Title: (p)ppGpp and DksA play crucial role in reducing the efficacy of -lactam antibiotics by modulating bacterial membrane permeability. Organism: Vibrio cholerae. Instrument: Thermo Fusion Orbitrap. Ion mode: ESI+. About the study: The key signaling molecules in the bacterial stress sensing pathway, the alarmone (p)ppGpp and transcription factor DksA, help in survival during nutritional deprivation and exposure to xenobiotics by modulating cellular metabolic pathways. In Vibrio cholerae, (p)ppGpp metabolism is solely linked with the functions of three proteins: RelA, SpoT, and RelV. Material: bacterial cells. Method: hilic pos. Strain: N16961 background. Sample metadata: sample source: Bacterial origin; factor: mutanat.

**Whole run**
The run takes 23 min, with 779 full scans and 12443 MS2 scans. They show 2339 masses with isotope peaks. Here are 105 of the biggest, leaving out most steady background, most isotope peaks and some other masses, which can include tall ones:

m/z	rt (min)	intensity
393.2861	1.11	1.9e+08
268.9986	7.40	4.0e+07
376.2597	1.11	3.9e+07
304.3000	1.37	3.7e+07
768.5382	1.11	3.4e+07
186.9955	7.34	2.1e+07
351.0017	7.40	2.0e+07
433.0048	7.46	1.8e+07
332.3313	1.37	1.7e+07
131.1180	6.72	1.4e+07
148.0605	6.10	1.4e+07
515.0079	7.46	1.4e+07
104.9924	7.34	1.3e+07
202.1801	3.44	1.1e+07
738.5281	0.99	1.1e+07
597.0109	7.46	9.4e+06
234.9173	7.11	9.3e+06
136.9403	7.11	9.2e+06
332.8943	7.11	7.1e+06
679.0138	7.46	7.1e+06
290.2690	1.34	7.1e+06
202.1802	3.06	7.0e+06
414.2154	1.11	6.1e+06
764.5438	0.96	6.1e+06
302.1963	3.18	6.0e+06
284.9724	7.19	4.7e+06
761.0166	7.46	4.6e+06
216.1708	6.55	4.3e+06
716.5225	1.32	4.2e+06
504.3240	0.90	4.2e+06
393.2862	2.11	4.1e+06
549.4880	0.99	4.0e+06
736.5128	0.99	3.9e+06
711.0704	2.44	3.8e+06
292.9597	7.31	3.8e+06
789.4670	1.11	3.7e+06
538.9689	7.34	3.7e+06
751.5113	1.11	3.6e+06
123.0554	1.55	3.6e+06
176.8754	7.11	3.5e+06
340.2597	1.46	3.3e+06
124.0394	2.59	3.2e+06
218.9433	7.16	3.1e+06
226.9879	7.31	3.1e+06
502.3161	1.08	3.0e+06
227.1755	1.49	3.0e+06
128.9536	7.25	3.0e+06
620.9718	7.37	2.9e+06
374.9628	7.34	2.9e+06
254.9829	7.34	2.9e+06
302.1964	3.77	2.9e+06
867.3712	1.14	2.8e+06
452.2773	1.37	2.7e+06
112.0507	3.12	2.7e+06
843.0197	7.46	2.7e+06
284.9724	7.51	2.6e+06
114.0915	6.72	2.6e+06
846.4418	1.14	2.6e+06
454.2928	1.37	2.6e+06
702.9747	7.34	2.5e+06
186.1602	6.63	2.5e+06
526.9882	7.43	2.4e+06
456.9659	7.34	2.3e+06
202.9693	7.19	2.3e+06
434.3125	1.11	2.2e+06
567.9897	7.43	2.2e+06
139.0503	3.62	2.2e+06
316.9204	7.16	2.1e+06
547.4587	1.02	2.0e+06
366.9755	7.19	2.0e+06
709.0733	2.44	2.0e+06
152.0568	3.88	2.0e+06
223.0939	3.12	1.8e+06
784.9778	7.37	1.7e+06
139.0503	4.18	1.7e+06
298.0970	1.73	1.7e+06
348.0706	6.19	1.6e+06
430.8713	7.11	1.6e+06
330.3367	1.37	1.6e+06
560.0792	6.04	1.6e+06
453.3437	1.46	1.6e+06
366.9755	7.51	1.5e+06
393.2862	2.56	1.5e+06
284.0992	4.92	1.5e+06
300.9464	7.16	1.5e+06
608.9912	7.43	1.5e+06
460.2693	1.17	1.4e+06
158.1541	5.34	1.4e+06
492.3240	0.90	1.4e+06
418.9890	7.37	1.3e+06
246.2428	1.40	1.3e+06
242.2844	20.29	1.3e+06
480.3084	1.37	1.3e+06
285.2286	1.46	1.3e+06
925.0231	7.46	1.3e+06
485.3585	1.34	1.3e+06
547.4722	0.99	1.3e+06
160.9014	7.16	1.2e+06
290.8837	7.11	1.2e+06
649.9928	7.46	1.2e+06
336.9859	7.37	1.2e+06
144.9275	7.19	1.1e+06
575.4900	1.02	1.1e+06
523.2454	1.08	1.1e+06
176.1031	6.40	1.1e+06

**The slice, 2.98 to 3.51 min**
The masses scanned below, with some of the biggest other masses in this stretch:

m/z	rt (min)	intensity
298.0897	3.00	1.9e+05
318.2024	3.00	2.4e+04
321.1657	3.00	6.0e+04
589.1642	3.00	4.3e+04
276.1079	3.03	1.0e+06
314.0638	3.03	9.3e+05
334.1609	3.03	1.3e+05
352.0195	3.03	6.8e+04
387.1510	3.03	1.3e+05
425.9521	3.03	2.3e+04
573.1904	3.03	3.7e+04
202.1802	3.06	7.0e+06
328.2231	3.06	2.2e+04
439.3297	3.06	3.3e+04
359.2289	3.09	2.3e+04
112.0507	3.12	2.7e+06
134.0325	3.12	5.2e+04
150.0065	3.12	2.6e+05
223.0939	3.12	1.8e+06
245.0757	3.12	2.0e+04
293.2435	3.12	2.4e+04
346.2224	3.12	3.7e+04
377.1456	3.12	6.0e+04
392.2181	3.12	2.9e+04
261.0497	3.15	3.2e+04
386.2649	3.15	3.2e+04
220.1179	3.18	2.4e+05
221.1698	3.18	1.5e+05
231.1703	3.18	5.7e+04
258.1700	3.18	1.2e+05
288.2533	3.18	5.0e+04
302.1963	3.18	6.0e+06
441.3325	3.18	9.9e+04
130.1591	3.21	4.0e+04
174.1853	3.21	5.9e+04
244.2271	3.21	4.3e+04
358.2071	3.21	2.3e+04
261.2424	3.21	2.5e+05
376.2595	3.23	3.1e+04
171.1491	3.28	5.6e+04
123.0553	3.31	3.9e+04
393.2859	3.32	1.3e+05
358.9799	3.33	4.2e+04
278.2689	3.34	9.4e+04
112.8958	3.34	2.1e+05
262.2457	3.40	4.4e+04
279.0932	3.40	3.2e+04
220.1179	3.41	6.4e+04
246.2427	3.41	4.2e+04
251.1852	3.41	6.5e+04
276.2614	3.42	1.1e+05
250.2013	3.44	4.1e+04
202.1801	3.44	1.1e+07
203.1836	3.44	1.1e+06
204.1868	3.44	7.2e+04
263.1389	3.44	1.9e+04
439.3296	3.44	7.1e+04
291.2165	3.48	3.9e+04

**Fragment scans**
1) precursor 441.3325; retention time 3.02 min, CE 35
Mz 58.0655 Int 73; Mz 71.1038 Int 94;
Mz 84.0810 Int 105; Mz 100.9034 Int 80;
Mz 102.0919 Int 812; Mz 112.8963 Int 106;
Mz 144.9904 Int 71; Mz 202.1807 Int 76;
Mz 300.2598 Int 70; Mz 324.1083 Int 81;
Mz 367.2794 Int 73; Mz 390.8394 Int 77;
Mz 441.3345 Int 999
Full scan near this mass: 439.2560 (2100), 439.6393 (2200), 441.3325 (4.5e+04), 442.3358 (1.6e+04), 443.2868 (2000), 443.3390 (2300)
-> Ion C24H45N2O5+, likely [M+H]+ of C24H44N2O5; structure open. A better scan would help confirm this.
Assigned peaks:
441.3345 = precursor
202.1807 = C11H24NO2+
102.0919 = C5H12NO+
84.0810 = C5H10N+
58.0655 = C3H8N+

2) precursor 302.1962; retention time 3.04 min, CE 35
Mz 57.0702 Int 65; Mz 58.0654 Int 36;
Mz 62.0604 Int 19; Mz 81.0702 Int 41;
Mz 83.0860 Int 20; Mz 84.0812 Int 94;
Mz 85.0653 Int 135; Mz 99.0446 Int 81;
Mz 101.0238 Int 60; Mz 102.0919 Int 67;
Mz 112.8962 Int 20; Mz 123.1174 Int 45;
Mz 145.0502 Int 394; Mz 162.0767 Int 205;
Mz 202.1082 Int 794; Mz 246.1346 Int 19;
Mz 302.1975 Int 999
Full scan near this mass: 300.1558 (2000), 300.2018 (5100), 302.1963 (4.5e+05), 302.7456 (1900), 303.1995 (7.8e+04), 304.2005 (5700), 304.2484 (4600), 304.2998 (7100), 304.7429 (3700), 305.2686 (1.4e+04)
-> Likely CC1(C)CC(O)CC(C)(C)N1CCOC(=O)CCC(=O)O (C15H27NO5, [M+H]+).
Assigned peaks:
302.1975 = precursor
202.1082 = C9H16NO4+ (loss of C6H12O)
162.0767 = C6H12NO4+ (loss of C9H16O)
145.0502 = C6H9O4+ (loss of C9H19NO)
123.1174 = C9H15+ (loss of C6H13NO5)
102.0919 = C5H12NO+
101.0238 = C4H5O3+
99.0446 = C5H7O2+
85.0653 = C5H9O+
84.0812 = C5H10N+ tetrahydropyridinium (piperidine type)
81.0702 = C6H9+
58.0654 = C3H8N+
57.0702 = C4H9+
Chance of each structure for C15H27NO5 [M+H]+:
CC1(C)CC(O)CC(C)(C)N1CCOC(=O)CCC(=O)O: 72%
not listed: 28%

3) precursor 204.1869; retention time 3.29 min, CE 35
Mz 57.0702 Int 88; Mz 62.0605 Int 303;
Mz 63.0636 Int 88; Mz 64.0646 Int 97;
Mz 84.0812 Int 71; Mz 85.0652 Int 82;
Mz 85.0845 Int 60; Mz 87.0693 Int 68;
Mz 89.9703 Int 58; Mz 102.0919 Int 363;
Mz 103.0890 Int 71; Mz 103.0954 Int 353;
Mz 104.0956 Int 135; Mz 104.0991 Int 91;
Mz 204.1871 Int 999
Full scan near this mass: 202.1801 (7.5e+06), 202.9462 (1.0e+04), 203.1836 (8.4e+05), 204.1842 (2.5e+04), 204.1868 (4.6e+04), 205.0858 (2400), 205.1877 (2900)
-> Composition C11H24NO2+; not identified further. What was isolated is the M+2 isotope of that ion.

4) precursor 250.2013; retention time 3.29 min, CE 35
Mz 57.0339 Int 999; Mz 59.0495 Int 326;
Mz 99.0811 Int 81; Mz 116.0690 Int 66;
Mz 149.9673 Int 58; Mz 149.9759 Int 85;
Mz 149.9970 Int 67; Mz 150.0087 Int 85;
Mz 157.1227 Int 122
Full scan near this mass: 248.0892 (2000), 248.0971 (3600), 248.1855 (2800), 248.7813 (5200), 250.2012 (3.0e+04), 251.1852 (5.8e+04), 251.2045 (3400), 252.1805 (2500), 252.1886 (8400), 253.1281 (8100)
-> Ion C12H28NO4+, likely [M+NH4]+ of C12H24O4; structure open. Class: Organooxygen compounds.
Assigned peaks:
157.1227 = C9H17O2+
99.0811 = C6H11O+
59.0495 = C3H7O+ (loss of C9H21NO3)
57.0339 = C3H5O+
Chance of each structure for C12H24O4 [M+NH4]+:
C=CCOCC(C)OCC(C)OCC(C)O: 25%
2-[2-(2-prop-2-enoxypropoxy)propoxy]propan-1-ol, C=CCOC(C)COC(C)COC(C)CO: 10%
not listed: 65%

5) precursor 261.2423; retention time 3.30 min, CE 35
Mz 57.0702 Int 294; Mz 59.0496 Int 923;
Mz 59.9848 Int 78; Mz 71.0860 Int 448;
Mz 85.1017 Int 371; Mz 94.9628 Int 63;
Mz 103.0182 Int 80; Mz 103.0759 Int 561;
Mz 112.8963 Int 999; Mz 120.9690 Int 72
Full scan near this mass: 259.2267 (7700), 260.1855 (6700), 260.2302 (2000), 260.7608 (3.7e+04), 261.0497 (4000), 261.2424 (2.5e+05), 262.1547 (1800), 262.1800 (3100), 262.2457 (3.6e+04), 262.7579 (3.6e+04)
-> Ion C15H33O3+, likely [M+H]+ of C15H32O3; structure open.
Assigned peaks:
103.0759 = C5H11O2+ (loss of C10H22O)
85.1017 = C6H13+ (loss of C9H20O3)
71.0860 = C5H11+ (loss of C10H22O3)
59.0496 = C3H7O+
57.0702 = C4H9+
Chance of each structure for C15H32O3 [M+H]+:
1-[2-(2-methoxyethoxy)ethoxy]decane, CCCCCCCCCCOCCOCCOC: 45%
not listed: 55%

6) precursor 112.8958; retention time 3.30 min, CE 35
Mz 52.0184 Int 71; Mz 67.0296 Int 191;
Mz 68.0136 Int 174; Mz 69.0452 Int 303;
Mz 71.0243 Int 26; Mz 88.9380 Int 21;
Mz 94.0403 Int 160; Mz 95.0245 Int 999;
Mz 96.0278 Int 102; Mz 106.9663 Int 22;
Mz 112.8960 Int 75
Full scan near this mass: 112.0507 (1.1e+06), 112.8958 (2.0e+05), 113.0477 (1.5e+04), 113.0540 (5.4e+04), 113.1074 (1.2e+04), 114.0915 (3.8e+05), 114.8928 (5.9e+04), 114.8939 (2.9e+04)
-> Unassigned.

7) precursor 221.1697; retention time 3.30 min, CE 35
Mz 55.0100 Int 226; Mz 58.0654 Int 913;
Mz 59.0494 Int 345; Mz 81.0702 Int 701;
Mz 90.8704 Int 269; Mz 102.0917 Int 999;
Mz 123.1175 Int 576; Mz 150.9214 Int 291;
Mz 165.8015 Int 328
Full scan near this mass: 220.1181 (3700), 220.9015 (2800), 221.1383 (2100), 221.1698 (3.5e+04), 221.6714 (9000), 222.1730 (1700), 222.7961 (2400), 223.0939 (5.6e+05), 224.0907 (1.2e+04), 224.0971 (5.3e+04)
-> No annotation.

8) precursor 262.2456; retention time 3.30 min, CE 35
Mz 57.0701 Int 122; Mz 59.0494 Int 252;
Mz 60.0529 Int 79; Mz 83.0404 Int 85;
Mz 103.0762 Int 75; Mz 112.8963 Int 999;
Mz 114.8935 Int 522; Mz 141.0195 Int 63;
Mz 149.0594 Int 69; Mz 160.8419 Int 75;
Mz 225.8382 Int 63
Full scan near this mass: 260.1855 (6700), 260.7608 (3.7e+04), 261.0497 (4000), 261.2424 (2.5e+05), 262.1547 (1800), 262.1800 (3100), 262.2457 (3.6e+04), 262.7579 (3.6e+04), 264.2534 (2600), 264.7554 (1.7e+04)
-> Best ion formula, uncertain: C15H33O3+. What was isolated is the M+1 isotope of that ion. The spectrum may be mixed.

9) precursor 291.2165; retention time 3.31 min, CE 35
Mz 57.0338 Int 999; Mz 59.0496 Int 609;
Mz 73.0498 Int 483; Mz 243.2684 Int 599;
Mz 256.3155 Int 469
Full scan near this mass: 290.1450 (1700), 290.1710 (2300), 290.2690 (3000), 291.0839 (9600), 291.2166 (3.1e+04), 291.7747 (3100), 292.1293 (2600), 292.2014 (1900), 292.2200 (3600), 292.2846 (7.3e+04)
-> Best ion formula, uncertain: C15H31O5+.
Assigned peaks:
59.0496 = C3H7O+
57.0338 = C3H5O+

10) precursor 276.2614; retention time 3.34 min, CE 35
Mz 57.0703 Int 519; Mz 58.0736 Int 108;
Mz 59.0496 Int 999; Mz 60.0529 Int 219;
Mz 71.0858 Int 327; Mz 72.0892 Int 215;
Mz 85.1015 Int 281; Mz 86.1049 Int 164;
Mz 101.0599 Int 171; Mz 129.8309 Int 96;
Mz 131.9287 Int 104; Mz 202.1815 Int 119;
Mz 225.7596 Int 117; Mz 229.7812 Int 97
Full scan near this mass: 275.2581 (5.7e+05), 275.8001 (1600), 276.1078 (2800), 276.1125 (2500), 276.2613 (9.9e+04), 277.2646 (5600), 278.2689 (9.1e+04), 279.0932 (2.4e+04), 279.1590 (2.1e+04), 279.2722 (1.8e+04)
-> Ion C16H35O3+, likely [M+H]+ of C16H34O3; structure open. What was isolated is the M+1 isotope of that ion.

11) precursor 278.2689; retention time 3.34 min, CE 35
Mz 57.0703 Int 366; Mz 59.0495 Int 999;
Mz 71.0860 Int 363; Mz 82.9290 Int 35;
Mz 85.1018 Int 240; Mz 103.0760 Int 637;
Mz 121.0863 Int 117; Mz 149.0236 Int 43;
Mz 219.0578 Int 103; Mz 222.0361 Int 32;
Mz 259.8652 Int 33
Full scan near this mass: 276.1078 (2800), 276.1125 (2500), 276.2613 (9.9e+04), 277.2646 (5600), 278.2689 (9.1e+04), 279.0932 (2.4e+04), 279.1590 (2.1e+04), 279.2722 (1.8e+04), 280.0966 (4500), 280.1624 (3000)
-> Tentatively 1-[2-(2-methoxyethoxy)ethoxy]decane, CCCCCCCCCCOCCOCCOC or a related isomer (C15H32O3, [M+NH4]+). Class: Organooxygen compounds.
Assigned peaks:
121.0863 = C5H13O3+ (loss of C10H23N)
103.0760 = C5H11O2+
85.1018 = C6H13+
71.0860 = C5H11+
59.0495 = C3H7O+
57.0703 = C4H9+

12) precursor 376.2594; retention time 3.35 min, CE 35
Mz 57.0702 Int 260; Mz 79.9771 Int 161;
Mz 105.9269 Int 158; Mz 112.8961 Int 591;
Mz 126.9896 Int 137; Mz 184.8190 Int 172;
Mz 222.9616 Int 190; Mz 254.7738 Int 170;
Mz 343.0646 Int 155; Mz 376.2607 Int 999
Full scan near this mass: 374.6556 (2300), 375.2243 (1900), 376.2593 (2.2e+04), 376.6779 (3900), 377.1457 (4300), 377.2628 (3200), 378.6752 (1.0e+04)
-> Best ion formula, uncertain: C21H34N3O3+. Another ion of the same compound would help confirm this. Some main peaks are unassigned, so the spectrum may be mixed.

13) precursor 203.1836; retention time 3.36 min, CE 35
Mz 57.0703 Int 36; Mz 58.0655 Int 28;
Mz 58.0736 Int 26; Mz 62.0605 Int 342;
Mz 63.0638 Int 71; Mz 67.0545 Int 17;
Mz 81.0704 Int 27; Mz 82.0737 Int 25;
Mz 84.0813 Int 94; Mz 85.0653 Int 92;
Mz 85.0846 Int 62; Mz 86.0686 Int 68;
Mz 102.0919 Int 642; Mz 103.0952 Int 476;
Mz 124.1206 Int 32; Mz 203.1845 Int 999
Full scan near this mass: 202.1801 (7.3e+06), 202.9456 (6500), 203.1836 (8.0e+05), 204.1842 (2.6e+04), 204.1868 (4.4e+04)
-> Composition C11H24NO2+; not identified further. What was isolated is the M+1 isotope of that ion.

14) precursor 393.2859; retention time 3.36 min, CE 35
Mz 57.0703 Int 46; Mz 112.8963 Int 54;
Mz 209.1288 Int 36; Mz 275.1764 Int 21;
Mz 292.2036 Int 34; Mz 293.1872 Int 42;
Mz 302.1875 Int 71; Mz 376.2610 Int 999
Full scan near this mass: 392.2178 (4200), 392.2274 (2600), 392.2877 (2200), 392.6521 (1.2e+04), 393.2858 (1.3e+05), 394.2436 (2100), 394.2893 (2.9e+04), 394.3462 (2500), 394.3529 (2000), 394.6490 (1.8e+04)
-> Tentatively CC(C)(C)C(=O)Nc1cc(NC(=O)C(C)(C)C)cc(NC(=O)C(C)(C)C)c1 or a related isomer (C21H33N3O3, [M+NH4]+).
Assigned peaks:
376.2610 = C21H34N3O3+ (loss of NH3)
293.1872 = C16H25N2O3+ (loss of C5H12N2)
57.0703 = C4H9+
Chance of each structure for C21H33N3O3 [M+NH4]+:
CC(C)(C)C(=O)Nc1cc(NC(=O)C(C)(C)C)cc(NC(=O)C(C)(C)C)c1: 36%
not listed: 64%

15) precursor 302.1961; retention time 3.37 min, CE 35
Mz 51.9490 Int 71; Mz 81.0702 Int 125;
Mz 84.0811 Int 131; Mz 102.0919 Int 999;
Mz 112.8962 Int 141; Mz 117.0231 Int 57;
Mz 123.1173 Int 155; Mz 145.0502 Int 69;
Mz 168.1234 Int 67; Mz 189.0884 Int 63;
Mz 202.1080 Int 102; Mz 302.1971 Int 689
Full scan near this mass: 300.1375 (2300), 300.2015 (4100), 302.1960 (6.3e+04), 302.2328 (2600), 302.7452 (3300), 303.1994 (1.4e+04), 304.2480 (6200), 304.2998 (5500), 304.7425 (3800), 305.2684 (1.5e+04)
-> Tentatively CC1(C)CC(OC(=O)CCC(=O)O)CC(C)(C)N1CCO (C15H27NO5, [M+H]+).
Assigned peaks:
302.1971 = precursor
202.1080 = C9H16NO4+ (loss of C6H12O)
145.0502 = C6H9O4+ (loss of C9H19NO)
123.1173 = C9H15+ (loss of C6H13NO5)
102.0919 = C5H12NO+
84.0811 = C5H10N+
81.0702 = C6H9+
Chance of each structure for C15H27NO5 [M+H]+:
CC1(C)CC(OC(=O)CCC(=O)O)CC(C)(C)N1CCO: 61%
CC1(C)CC(O)CC(C)(C)N1CCOC(=O)CCC(=O)O: 5%
CCON1C(C)(C)CC(OC(=O)CCC(=O)O)CC1(C)C: 4%
CC(O)N1C(C)(C)CC(OC(=O)CCC(=O)O)CC1(C)C: 3%
not listed: 27%

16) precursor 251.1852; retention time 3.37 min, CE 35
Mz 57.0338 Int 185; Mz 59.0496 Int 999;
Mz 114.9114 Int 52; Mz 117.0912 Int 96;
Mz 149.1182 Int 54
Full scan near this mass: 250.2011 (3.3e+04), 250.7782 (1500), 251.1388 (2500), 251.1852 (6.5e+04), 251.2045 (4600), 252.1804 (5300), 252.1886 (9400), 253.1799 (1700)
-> Tentatively Tetrapropylene glycol, CC(O)COC(C)COC(C)COC(C)CO (C12H26O5, [M+H]+).
Assigned peaks:
149.1182 = C7H17O3+ (loss of C5H10O2)
117.0912 = C6H13O2+ (loss of C6H14O3)
59.0496 = C3H7O+ (loss of C9H20O4)
57.0338 = C3H5O+
Chance of each structure for C12H26O5 [M+H]+:
Tetrapropylene glycol, CC(O)COC(C)COC(C)COC(C)CO: 52%
CC(O)COC(C)COCC(C)OCC(C)O: 6%
1-[2-[2-(2-hydroxypropoxy)propoxy]propoxy]propan-2-ol, CC(O)COCC(C)OCC(C)OCC(C)O: 5%
CC(O)COCC(C)OC(C)COCC(C)O: 5%
3-[3-[3-(3-hydroxypropoxy)propoxy]propoxy]propan-1-ol, OCCCOCCCOCCCOCCCO: 5%
not listed: 27%

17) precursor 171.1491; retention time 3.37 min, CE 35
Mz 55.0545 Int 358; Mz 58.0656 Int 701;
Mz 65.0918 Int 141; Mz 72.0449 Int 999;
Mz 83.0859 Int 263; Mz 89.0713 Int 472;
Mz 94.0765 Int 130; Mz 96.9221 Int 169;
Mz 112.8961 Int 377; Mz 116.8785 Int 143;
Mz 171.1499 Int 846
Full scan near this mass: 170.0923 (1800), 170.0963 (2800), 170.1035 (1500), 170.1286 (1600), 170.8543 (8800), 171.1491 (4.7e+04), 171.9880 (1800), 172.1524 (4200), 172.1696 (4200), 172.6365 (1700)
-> Ion C9H19N2O+, likely [M+H]+ of C9H18N2O; structure open.
Assigned peaks:
171.1499 = precursor
89.0713 = C3H9N2O+ (loss of C6H10)
83.0859 = C6H11+ (loss of C3H8N2O)
72.0449 = C3H6NO+ (loss of C6H13N)
58.0656 = C3H8N+ (loss of C6H11NO)
55.0545 = C4H7+ (loss of C5H12N2O)

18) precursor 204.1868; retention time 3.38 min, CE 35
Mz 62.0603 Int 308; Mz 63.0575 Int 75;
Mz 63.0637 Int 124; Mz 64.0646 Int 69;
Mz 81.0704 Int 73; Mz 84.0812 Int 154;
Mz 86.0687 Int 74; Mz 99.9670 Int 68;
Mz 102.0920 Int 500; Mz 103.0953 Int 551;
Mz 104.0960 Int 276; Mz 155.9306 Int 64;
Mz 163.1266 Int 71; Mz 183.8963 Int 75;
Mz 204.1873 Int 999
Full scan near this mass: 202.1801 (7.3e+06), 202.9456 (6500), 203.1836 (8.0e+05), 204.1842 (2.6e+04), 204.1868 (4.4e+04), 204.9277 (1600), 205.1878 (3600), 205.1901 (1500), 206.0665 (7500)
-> Best ion formula, uncertain: C11H24NO2+. What was isolated is the M+2 isotope of that ion.

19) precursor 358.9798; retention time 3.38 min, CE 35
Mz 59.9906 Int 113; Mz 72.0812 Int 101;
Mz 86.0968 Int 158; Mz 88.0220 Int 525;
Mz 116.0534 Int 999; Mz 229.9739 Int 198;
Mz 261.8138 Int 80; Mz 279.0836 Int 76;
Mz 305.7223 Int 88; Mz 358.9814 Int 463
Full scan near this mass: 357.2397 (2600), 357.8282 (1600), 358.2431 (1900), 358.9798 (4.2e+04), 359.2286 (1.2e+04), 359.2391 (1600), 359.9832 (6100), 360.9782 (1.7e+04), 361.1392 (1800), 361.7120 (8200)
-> Probably not a sample metabolite as such: aluminium adduct ion, AlC15H8O7S+.

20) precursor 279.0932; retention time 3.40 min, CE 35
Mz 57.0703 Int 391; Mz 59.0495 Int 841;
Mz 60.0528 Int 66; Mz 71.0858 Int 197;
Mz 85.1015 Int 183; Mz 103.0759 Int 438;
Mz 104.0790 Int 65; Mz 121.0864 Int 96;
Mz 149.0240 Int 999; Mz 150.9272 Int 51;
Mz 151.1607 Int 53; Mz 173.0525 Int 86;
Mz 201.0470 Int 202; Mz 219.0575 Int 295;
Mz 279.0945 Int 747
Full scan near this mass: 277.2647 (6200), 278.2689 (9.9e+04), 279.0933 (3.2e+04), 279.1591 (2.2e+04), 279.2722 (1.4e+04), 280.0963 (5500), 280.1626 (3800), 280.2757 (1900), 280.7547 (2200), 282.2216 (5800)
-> Best ion formula, uncertain: C18H16OP+. The spectrum may be mixed.

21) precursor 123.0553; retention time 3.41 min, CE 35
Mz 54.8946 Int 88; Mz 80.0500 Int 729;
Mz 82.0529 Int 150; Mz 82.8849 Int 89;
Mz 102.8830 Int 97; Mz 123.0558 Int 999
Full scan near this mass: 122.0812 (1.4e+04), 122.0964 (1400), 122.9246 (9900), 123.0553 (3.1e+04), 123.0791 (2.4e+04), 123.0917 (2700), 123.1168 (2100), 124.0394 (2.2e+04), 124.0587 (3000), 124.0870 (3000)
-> Ion C6H7N2O+, likely [M+H]+ of C6H6N2O; structure open. The spectrum may be mixed.
Assigned peaks:
123.0558 = precursor
80.0500 = C5H6N+ (loss of HNCO)
Chance of each structure for C6H6N2O [M+H]+:
Nicotinamide, NC(=O)c1cccnc1: 49%
Isonicotinamide, NC(=O)c1ccncc1: 16%
4H-pyrrolo[1,2-e][1,2,5]oxadiazine, C1=NOc2cccn2C1: 7%
not listed: 28%

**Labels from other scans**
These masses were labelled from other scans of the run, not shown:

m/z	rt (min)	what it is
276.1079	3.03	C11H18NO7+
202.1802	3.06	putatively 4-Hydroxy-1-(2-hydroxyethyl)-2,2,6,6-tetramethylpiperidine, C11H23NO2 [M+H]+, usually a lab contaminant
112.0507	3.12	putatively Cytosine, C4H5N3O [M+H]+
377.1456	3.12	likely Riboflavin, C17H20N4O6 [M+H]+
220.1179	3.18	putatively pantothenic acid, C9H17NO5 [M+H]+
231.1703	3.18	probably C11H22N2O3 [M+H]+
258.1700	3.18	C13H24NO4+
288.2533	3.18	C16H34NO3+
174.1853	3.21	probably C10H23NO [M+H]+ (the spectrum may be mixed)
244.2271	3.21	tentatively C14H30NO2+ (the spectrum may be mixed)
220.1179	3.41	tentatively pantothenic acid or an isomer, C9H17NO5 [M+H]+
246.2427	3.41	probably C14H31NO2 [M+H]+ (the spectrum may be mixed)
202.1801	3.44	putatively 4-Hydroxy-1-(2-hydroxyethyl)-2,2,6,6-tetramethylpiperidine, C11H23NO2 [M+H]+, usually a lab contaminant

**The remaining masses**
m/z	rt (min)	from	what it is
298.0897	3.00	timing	probably [M+Na]+ of the molecule that gives 276.1079 (C11H17NO7)
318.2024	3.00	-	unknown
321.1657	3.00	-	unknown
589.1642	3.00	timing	probably [2M+K]+ of the molecule that gives 276.1079 (C11H17NO7)
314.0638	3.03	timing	probably [M+K]+ of the molecule that gives 276.1079 (C11H17NO7)
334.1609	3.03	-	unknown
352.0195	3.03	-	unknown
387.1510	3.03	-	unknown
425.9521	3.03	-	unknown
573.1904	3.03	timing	probably [2M+Na]+ of the molecule that gives 276.1079 (C11H17NO7)
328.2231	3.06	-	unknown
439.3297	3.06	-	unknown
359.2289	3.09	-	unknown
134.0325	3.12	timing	probably [M+Na]+ of the molecule that gives 112.0507 (putatively Cytosine)
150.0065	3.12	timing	probably [M+K]+ of the molecule that gives 112.0507 (putatively Cytosine)
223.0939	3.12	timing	probably [2M+H]+ of the molecule that gives 112.0507 (putatively Cytosine)
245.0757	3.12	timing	probably [2M+Na]+ of the molecule that gives 112.0507 (putatively Cytosine)
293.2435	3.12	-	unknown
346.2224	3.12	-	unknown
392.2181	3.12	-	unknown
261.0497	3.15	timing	probably [2M+K]+ of the molecule that gives 112.0507 (putatively Cytosine)
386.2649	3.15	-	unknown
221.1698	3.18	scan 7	unknown
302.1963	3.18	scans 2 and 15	likely CC1(C)CC(O)CC(C)(C)N1CCOC(=O)CCC(=O)O, C15H27NO5 [M+H]+, usually a lab contaminant
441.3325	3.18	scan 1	probably C24H44N2O5 [M+H]+
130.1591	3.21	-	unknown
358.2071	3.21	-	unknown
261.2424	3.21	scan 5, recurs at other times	probably C15H32O3 [M+H]+ (perhaps background, or a peak's tail)
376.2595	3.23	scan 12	tentatively C21H34N3O3+ (the spectrum may be mixed)
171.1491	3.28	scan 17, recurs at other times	probably C9H18N2O [M+H]+ (perhaps background, or a peak's tail)
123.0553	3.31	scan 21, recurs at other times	probably C6H6N2O [M+H]+ (the spectrum may be mixed) (perhaps background, or a peak's tail)
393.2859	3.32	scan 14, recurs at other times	tentatively CC(C)(C)C(=O)Nc1cc(NC(=O)C(C)(C)C)cc(NC(=O)C(C)(C)C)c1 or an isomer, C21H33N3O3 [M+NH4]+, usually a lab contaminant (perhaps background, or a peak's tail)
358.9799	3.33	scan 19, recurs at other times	probably an aluminium adduct ion (perhaps background, or a peak's tail)
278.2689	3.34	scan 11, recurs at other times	tentatively 1-[2-(2-methoxyethoxy)ethoxy]decane or an isomer, C15H32O3 [M+NH4]+, usually a lab contaminant (perhaps background, or a peak's tail)
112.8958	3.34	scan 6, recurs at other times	unknown (perhaps background, or a peak's tail)
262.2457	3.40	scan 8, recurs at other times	perhaps an isotope peak of C15H33O3+ (perhaps background, or a peak's tail)
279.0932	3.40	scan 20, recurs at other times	tentatively C18H16OP+ (the spectrum may be mixed) (perhaps background, or a peak's tail)
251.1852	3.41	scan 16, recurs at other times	tentatively Tetrapropylene glycol, C12H26O5 [M+H]+, usually a lab contaminant (perhaps background, or a peak's tail)
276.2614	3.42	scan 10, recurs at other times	perhaps an isotope peak of C16H35O3+ (perhaps background, or a peak's tail)
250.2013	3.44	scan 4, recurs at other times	probably C12H24O4 [M+NH4]+ (perhaps background, or a peak's tail)
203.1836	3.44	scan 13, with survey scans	probably an isotope peak of 202.1801
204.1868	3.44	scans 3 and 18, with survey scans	probably an isotope peak of 202.1801
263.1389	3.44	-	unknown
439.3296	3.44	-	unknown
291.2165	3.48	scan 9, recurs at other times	tentatively C15H31O5+ (perhaps background, or a peak's tail)

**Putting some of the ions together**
- At 3.03 min, 5 masses probably come from one molecule, C11H17NO7: 276.1079 [M+H]+, 298.0897 [M+Na]+, 314.0638 [M+K]+, 573.1904 [2M+Na]+ and 589.1642 [2M+K]+.
- At 3.12 min, 6 masses probably come from one molecule, putatively Cytosine (C4H5N3O): 112.0507 [M+H]+, 134.0325 [M+Na]+, 150.0065 [M+K]+, 223.0939 [2M+H]+, 245.0757 [2M+Na]+ and 261.0497 [2M+K]+.